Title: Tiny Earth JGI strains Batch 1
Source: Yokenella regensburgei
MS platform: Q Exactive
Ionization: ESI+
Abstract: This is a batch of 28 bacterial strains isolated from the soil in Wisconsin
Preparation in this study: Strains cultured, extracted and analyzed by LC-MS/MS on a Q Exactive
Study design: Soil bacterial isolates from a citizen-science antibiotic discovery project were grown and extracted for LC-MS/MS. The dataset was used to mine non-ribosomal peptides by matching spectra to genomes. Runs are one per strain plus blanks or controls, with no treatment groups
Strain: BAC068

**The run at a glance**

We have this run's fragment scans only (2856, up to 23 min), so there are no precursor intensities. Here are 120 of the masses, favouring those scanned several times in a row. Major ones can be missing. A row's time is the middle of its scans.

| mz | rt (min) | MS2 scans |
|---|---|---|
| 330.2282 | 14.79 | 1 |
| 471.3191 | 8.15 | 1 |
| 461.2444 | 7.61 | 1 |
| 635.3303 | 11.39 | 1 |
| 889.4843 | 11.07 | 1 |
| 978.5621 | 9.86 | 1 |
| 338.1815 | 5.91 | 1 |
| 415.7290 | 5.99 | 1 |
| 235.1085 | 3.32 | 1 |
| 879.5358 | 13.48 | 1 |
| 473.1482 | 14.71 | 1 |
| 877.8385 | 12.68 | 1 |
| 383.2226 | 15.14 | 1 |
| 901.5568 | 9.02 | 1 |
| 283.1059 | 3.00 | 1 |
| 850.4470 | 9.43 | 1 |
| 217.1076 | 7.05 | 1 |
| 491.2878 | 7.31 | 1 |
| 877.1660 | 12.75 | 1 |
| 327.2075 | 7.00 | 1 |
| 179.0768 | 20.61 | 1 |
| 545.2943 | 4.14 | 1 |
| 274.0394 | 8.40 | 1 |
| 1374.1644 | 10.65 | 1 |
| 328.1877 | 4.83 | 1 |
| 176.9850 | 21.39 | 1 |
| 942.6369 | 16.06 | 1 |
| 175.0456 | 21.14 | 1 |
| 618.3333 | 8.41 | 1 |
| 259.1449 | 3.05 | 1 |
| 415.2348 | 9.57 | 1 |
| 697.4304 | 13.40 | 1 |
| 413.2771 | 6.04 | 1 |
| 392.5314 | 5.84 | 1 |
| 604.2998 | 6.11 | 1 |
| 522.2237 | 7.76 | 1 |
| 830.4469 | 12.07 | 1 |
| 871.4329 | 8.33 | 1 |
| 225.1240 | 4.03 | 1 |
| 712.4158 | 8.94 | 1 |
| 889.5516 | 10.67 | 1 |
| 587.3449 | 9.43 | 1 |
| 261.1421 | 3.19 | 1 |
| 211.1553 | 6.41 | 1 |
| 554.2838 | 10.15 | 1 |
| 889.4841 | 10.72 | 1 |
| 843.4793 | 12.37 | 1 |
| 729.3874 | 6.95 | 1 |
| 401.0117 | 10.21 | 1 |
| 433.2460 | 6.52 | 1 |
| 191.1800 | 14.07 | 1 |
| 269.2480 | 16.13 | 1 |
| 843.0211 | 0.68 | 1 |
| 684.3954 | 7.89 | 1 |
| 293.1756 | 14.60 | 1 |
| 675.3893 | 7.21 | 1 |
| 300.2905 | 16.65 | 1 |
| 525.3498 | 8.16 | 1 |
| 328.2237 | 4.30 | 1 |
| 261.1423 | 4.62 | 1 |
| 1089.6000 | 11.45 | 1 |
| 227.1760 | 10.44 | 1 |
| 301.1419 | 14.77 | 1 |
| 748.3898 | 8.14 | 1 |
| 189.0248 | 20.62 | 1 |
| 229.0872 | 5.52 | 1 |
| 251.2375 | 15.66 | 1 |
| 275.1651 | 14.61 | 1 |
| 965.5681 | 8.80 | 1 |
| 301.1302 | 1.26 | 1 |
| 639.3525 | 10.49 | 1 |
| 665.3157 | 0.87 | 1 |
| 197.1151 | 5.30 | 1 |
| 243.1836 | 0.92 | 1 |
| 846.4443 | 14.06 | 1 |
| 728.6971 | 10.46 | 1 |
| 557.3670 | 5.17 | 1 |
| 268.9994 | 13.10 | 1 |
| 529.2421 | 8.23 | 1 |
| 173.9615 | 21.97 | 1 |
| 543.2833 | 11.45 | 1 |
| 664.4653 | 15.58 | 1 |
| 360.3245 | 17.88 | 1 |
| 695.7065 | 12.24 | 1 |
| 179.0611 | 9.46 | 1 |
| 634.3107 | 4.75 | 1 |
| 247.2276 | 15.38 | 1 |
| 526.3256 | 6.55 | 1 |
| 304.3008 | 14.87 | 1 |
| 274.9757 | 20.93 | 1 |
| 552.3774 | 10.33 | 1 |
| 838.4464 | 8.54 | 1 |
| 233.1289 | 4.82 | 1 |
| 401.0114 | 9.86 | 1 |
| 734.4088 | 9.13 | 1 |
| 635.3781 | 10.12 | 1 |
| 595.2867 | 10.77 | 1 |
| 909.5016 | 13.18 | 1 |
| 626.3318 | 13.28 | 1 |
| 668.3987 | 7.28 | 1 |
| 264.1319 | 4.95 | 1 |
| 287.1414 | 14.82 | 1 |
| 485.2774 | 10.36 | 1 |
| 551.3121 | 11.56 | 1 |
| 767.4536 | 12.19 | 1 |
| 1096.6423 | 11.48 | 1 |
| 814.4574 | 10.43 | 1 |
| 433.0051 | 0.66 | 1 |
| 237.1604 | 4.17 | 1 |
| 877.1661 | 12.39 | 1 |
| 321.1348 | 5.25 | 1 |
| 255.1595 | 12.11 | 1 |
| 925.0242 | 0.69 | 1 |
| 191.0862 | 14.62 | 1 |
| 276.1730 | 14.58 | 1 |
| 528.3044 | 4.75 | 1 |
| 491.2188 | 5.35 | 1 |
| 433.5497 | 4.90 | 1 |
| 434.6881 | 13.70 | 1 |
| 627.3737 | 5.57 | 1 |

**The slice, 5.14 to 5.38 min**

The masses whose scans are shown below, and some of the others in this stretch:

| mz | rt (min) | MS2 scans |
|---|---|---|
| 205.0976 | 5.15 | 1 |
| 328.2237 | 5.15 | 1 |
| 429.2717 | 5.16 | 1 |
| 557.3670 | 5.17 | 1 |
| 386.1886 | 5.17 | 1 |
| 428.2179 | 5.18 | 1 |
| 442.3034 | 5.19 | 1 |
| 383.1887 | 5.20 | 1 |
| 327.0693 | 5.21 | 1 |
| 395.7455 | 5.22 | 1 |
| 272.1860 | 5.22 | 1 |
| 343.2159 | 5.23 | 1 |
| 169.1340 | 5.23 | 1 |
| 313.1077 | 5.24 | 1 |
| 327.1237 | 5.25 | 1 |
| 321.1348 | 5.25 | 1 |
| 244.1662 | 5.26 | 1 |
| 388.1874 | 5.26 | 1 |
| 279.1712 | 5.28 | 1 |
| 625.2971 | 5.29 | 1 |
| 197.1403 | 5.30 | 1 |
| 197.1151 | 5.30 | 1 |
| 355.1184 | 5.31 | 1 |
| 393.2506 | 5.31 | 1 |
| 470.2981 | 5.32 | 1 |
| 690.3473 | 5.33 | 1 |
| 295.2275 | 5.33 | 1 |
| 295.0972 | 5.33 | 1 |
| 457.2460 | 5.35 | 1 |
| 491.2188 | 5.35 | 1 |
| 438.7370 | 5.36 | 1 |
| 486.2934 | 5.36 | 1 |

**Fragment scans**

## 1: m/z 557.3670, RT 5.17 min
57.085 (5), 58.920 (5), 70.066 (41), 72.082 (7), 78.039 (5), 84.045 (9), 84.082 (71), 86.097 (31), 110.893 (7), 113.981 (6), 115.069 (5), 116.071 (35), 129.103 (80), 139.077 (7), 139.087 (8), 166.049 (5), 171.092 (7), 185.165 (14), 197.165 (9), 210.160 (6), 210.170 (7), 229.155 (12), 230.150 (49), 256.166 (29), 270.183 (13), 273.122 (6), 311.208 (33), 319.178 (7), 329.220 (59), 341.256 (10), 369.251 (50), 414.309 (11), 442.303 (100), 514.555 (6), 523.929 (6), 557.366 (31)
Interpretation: [M+H]+ of C26H48N6O7; a weak lead is CCC(C)C(NC(=O)C(NC(=O)C(CCCCN)NC(=O)C(N)C(C)O)C(C)C)C(=O)N1CCCC1C(=O)O or something close to it.
Peak formulas, by exact mass:
- 70.066 = C4H8N+
- 72.082 = C4H10N+
- 84.045 = C4H6NO+
- 84.082 = C5H10N+
- 86.097 = C5H12N+
- 116.071 = C5H10NO2+
- 129.103 = C6H13N2O+
- 139.077 = C8H11O2+
- 139.087 = C7H11N2O+
- 171.092 = C11H11N2+
- 185.165 = C10H21N2O+
- 197.165 = C11H21N2O+
- 229.155 = C11H21N2O3+
- 230.150 = C10H20N3O3+
- 256.166 = C12H22N3O3+
- 270.183 = C13H24N3O3+
- 329.220 = C15H29N4O4+
- 341.256 = C17H33N4O3+
- 369.251 = C18H33N4O4+
- 414.309 = C20H40N5O4+
- 442.303 = C21H40N5O5+
- 557.366 = C26H49N6O7+ (precursor)
Chance of each structure for C26H48N6O7 [M+H]+:
- CCC(C)C(NC(=O)C(NC(=O)C(CCCCN)NC(=O)C(N)C(C)O)C(C)C)C(=O)N1CCCC1C(=O)O (14%)
- something else (86%)

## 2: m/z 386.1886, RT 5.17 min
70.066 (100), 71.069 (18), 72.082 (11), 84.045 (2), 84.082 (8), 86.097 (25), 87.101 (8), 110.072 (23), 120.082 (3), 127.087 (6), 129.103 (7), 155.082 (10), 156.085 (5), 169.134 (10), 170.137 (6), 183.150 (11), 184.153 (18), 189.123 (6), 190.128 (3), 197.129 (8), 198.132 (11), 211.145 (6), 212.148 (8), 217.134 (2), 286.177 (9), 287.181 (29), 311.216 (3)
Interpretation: By mass alone: 169.134 C9H17N2O+, 155.082 C7H11N2O2+, 129.103 C6H13N2O+, 127.087 C6H11N2O+, 110.072 C5H8N3+, 86.097 C5H12N+, 84.082 C5H10N+, 72.082 C4H10N+. Often a marker: 110.072 (histidine immonium), 86.097 (leucine or isoleucine immonium); isomers are possible. No formula scored well. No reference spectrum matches.

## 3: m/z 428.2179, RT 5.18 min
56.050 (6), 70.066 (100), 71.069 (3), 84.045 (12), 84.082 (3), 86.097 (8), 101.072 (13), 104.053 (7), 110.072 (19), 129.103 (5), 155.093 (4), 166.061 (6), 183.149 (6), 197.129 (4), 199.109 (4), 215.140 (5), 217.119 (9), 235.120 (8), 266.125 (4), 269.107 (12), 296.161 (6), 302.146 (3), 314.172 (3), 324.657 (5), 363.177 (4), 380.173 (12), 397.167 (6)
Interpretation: By mass alone: 166.061 C7H8N3O2+, 110.072 C5H8N3+, 101.072 C4H9N2O+, 86.097 C5H12N+. Often a marker: 110.072 (histidine immonium); isomers are possible. No formula scored well. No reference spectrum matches.

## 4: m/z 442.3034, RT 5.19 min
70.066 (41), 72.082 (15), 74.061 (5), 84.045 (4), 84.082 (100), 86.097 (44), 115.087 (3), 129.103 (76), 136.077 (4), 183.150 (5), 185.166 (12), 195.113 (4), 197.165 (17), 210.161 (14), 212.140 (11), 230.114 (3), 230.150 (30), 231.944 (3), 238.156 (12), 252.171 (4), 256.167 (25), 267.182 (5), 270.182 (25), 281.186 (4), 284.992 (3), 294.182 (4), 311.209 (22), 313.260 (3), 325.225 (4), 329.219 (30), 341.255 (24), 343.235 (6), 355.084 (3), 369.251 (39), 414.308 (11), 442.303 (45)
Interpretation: Losses from the precursor: CO to 414.308. By mass alone: 129.103 C6H13N2O+, 86.097 C5H12N+, 84.082 C5H10N+. Often a marker: 86.097 (leucine or isoleucine immonium), 84.082 (lysine or pipecolate immonium); isomers are possible. Candidate ion formulas, none certain: C21H40N5O5+, score 0.32. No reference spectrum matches.

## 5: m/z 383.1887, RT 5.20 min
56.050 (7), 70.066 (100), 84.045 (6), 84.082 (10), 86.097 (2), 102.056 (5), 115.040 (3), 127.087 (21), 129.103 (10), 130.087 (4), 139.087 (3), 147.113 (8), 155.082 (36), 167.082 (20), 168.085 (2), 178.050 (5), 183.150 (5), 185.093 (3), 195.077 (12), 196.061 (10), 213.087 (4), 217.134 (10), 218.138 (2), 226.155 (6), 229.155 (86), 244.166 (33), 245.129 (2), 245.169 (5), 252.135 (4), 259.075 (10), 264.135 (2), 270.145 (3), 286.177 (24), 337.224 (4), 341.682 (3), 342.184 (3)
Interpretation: By mass alone: 167.082 C8H11N2O2+, 155.082 C7H11N2O2+, 147.113 C6H15N2O2+, 129.103 C6H13N2O+, 127.087 C6H11N2O+, 102.056 C4H8NO2+, 84.082 C5H10N+, 84.045 C4H6NO+. No formula scored well. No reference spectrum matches.

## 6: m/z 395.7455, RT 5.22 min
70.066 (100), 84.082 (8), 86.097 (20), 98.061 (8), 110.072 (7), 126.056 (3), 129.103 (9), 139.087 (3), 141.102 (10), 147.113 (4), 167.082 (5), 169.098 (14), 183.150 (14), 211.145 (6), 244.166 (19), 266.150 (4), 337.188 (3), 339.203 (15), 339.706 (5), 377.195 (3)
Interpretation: By mass alone: 169.098 C8H13N2O2+, 167.082 C8H11N2O2+, 141.102 C7H13N2O+, 129.103 C6H13N2O+, 110.072 C5H8N3+, 98.061 C5H8NO+, 86.097 C5H12N+, 84.082 C5H10N+. Often a marker: 86.097 (leucine or isoleucine immonium); isomers are possible. No formula scored well. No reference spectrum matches.

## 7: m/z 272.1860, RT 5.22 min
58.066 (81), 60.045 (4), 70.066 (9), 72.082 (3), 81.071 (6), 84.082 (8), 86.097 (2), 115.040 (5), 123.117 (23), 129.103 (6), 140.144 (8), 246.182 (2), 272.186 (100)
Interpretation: Likely formula C14H25NO4 ([M+H]+, ion C14H26NO4+). Class: Fatty Acyls.
Peak formulas, by exact mass:
- 58.066 = C3H8N+
- 60.045 = C2H6NO+
- 70.066 = C4H8N+
- 81.071 = C6H9+
- 84.082 = C5H10N+
- 115.040 = C5H7O3+
- 123.117 = C9H15+
- 140.144 = C9H18N+
- 272.186 = C14H26NO4+ (precursor)
Chance of each structure for C14H25NO4 [M+H]+:
- COC(=O)CCC(=O)OC1CC(C)(C)NC(C)(C)C1 (25%)
- CC1(C)CC(OC(=O)CCCC(=O)O)CC(C)(C)N1 (23%)
- CC(CC(=O)OC1CC(C)(C)NC(C)(C)C1)C(=O)O (4%)
- something else (48%)

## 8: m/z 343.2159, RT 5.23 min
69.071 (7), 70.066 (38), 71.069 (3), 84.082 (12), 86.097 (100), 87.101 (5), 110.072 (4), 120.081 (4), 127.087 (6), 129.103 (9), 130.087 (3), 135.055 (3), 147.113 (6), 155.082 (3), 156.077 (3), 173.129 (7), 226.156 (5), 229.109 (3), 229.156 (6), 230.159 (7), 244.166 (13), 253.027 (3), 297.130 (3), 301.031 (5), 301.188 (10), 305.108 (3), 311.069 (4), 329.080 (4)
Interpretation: By mass alone: 173.129 C8H17N2O2+, 147.113 C6H15N2O2+, 129.103 C6H13N2O+, 127.087 C6H11N2O+, 86.097 C5H12N+, 84.082 C5H10N+. Often a marker: 86.097 (leucine or isoleucine immonium); isomers are possible. No formula scored well. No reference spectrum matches.

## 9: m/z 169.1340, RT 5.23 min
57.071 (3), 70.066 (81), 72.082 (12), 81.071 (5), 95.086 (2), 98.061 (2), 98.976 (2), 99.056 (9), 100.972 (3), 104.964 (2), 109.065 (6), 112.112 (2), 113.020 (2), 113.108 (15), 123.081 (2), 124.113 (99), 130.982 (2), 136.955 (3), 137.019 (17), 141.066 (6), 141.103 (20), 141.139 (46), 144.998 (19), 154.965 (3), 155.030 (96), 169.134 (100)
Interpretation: Best ion formula, uncertain: C9H17N2O+.
Peak formulas, by exact mass:
- 70.066 = C4H8N+ loss of C5H9NO
- 72.082 = C4H10N+ loss of C5H7NO
- 81.071 = C6H9+ loss of C3H8N2O
- 99.056 = C4H7N2O+ loss of C5H10
- 109.065 = C7H9O+ loss of C2H8N2
- 113.108 = C6H13N2+ loss of C3H4O
- 124.113 = C8H14N+ loss of CH3NO
- 141.103 = C7H13N2O+ loss of C2H4
- 141.139 = C8H17N2+ loss of CO
- 169.134 = C9H17N2O+ (precursor)

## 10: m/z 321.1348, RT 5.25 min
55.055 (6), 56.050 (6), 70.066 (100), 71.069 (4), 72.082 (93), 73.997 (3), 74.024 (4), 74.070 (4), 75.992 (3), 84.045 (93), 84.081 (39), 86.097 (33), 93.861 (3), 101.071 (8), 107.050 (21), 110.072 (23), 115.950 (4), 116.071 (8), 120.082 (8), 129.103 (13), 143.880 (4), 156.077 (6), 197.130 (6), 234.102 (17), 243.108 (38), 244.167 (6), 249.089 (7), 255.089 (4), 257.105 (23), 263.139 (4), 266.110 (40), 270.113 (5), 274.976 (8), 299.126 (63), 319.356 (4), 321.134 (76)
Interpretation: By mass alone: 156.077 C6H10N3O2+, 129.103 C6H13N2O+, 120.082 C8H10N+, 116.071 C5H10NO2+, 110.072 C5H8N3+, 107.050 C7H7O+, 101.071 C4H9N2O+, 86.097 C5H12N+, 84.081 C5H10N+, 84.045 C4H6NO+. Often a marker: 110.072 (histidine immonium), 86.097 (leucine or isoleucine immonium), 84.081 (lysine or pipecolate immonium); isomers are possible. No formula scored well. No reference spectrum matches.

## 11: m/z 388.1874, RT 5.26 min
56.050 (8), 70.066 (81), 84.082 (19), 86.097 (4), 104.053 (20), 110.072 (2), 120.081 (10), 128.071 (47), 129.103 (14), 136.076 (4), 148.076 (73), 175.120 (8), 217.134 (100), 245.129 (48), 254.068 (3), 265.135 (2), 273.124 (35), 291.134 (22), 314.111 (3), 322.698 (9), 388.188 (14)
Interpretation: Best ion formula, uncertain: C20H26N3O5+. Class: Carboxylic acids and derivatives.
Peak formulas, by exact mass:
- 56.050 = C3H6N+
- 70.066 = C4H8N+
- 84.082 = C5H10N+
- 120.081 = C8H10N+
- 128.071 = C6H10NO2+
- 129.103 = C6H13N2O+
- 148.076 = C9H10NO+
- 217.134 = C13H17N2O+
- 245.129 = C14H17N2O2+
- 273.124 = C15H17N2O3+
- 291.134 = C15H19N2O4+ loss of C5H7NO
- 388.188 = C20H26N3O5+ (precursor)

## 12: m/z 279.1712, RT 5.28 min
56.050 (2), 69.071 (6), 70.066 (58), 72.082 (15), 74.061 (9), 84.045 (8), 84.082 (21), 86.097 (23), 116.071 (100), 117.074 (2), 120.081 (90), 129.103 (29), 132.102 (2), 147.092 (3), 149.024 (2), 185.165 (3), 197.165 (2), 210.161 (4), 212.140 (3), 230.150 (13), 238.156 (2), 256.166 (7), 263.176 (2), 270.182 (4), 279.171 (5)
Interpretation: Best ion formula, uncertain: C15H23N2O3+. This spectrum alone may not be enough to confirm it.
Peak formulas, by exact mass:
- 69.071 = C5H9+
- 70.066 = C4H8N+
- 72.082 = C4H10N+
- 74.061 = C3H8NO+
- 84.045 = C4H6NO+
- 84.082 = C5H10N+
- 86.097 = C5H12N+
- 116.071 = C5H10NO2+
- 120.081 = C8H10N+
- 129.103 = C6H13N2O+
- 279.171 = C15H23N2O3+ (precursor)
Chance of each structure for C15H22N2O3 [M+H]+:
- H-Leu-Phe-OH, CC(C)CC(N)C(=O)NC(Cc1ccccc1)C(=O)O (38%)
- something else (62%)

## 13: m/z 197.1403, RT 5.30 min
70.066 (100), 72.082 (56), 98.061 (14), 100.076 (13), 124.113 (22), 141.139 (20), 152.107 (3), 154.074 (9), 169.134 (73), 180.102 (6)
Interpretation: By mass alone: 169.134 C9H17N2O+, 141.139 C8H17N2+, 124.113 C8H14N+, 100.076 C5H10NO+, 98.061 C5H8NO+. No formula scored well. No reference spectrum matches.

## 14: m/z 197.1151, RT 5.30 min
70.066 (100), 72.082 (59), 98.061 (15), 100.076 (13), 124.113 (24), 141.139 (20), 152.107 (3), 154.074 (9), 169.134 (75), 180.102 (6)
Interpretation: By mass alone: 124.113 C8H14N+. No formula scored well. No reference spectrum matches.

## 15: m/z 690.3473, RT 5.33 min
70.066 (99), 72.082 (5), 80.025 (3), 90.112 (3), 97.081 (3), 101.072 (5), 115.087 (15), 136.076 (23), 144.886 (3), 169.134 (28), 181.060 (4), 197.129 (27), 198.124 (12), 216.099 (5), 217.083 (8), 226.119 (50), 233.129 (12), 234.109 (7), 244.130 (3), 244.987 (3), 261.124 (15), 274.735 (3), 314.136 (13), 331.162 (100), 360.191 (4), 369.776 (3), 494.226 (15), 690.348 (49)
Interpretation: Best ion formula, uncertain: C32H48N7O10+.
Peak formulas, by exact mass:
- 70.066 = C4H8N+
- 72.082 = C4H10N+
- 101.072 = C4H9N2O+
- 115.087 = C5H11N2O+
- 136.076 = C8H10NO+
- 169.134 = C9H17N2O+
- 197.129 = C10H17N2O2+
- 198.124 = C9H16N3O2+
- 217.083 = C8H13N2O5+
- 226.119 = C10H16N3O3+
- 233.129 = C13H17N2O2+
- 234.109 = C8H16N3O5+
- 261.124 = C14H17N2O3+
- 314.136 = C13H20N3O6+
- 494.226 = C22H32N5O8+
- 690.348 = C32H48N7O10+ (precursor)

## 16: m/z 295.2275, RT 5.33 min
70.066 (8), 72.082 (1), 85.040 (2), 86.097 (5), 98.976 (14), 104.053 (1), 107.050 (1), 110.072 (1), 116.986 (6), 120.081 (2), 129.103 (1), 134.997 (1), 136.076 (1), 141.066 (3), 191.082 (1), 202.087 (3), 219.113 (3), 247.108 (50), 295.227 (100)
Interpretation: By mass alone: 86.097 C5H12N+. No formula scored well. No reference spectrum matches.

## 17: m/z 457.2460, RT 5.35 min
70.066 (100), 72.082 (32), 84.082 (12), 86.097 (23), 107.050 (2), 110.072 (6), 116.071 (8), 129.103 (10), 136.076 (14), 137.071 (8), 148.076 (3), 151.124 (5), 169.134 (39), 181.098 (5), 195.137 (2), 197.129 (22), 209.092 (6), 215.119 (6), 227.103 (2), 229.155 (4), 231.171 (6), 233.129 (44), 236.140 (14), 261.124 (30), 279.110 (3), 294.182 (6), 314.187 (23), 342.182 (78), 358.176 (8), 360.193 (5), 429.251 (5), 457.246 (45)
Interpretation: Likely formula C24H32N4O5 ([M+H]+, ion C24H33N4O5+).
Peak formulas, by exact mass:
- 70.066 = C4H8N+
- 72.082 = C4H10N+
- 84.082 = C5H10N+
- 86.097 = C5H12N+
- 110.072 = C5H8N3+
- 116.071 = C5H10NO2+
- 129.103 = C6H13N2O+
- 136.076 = C8H10NO+
- 137.071 = C7H9N2O+
- 151.124 = C9H15N2+
- 169.134 = C9H17N2O+
- 181.098 = C9H13N2O2+
- 197.129 = C10H17N2O2+
- 209.092 = C10H13N2O3+
- 215.119 = C13H15N2O+
- 229.155 = C11H21N2O3+
- 231.171 = C11H23N2O3+
- 233.129 = C13H17N2O2+
- 236.140 = C12H18N3O2+
- 261.124 = C14H17N2O3+
- 294.182 = C15H24N3O3+
- 314.187 = C18H24N3O2+
- 342.182 = C19H24N3O3+
- 360.193 = C19H26N3O4+ loss of C5H7NO
- 429.251 = C23H33N4O4+ loss of CO
- 457.246 = C24H33N4O5+ (precursor)
Chance of each structure for C24H32N4O5 [M+H]+:
- Mabetailiamide, CC(C)C1NC(=O)C2CCCN2C(=O)C(Cc2ccc(O)cc2)NC(=O)C2CCCN2C1=O (20%)
- something else (80%)

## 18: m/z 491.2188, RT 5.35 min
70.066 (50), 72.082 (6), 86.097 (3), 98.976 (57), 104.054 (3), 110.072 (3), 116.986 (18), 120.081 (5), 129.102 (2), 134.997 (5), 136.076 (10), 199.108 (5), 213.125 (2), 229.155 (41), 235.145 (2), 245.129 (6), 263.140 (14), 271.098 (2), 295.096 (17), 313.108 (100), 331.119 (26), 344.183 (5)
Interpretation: Best ion formula, uncertain: C20H35N4O8S+. This spectrum alone may not be enough to confirm it.
Peak formulas, by exact mass:
- 70.066 = C4H8N+
- 72.082 = C4H10N+
- 120.081 = C8H10N+
- 136.076 = C8H10NO+
- 199.108 = C9H15N2O3+
- 229.155 = C11H21N2O3+
- 245.129 = C14H17N2O2+
- 263.140 = C14H19N2O3+
- 295.096 = C10H19N2O6S+
- 344.183 = C15H26N3O6+

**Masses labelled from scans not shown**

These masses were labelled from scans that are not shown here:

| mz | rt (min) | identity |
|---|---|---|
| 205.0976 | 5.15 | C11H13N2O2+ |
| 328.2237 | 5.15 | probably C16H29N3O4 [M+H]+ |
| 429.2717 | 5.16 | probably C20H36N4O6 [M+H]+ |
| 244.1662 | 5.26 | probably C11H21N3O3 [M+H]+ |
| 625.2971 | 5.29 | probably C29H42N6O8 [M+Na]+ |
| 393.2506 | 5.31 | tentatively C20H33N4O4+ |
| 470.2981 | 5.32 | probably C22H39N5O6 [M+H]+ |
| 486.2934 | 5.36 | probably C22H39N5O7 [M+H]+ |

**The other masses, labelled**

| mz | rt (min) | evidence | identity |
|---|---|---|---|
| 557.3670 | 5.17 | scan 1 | tentatively CCC(C)C(NC(=O)C(NC(=O)C(CCCCN)NC(=O)C(N)C(C)O)C(C)C)C(=O)N1CCCC1C(=O)O or an isomer, C26H48N6O7 [M+H]+ |
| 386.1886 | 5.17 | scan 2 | unassigned |
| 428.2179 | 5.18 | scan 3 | unassigned |
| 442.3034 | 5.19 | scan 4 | unassigned |
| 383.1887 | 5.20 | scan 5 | unassigned |
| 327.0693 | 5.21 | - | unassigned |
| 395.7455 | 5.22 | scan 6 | unassigned |
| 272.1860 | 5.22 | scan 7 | probably C14H25NO4 [M+H]+ |
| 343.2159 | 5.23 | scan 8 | unassigned |
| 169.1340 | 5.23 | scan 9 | tentatively C9H17N2O+ |
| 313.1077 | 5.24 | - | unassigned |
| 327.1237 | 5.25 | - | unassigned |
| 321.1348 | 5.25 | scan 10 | unassigned |
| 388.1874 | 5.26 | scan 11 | tentatively C20H26N3O5+ |
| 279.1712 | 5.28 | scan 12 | tentatively C15H23N2O3+ |
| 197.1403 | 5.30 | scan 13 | unassigned |
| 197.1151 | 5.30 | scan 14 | unassigned |
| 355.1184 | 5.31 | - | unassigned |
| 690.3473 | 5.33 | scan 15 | tentatively C32H48N7O10+ |
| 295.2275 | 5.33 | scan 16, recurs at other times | unassigned (perhaps background, or a peak's tail) |
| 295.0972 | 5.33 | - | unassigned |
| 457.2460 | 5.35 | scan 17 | probably C24H32N4O5 [M+H]+ |
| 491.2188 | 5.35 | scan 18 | tentatively C20H35N4O8S+ |
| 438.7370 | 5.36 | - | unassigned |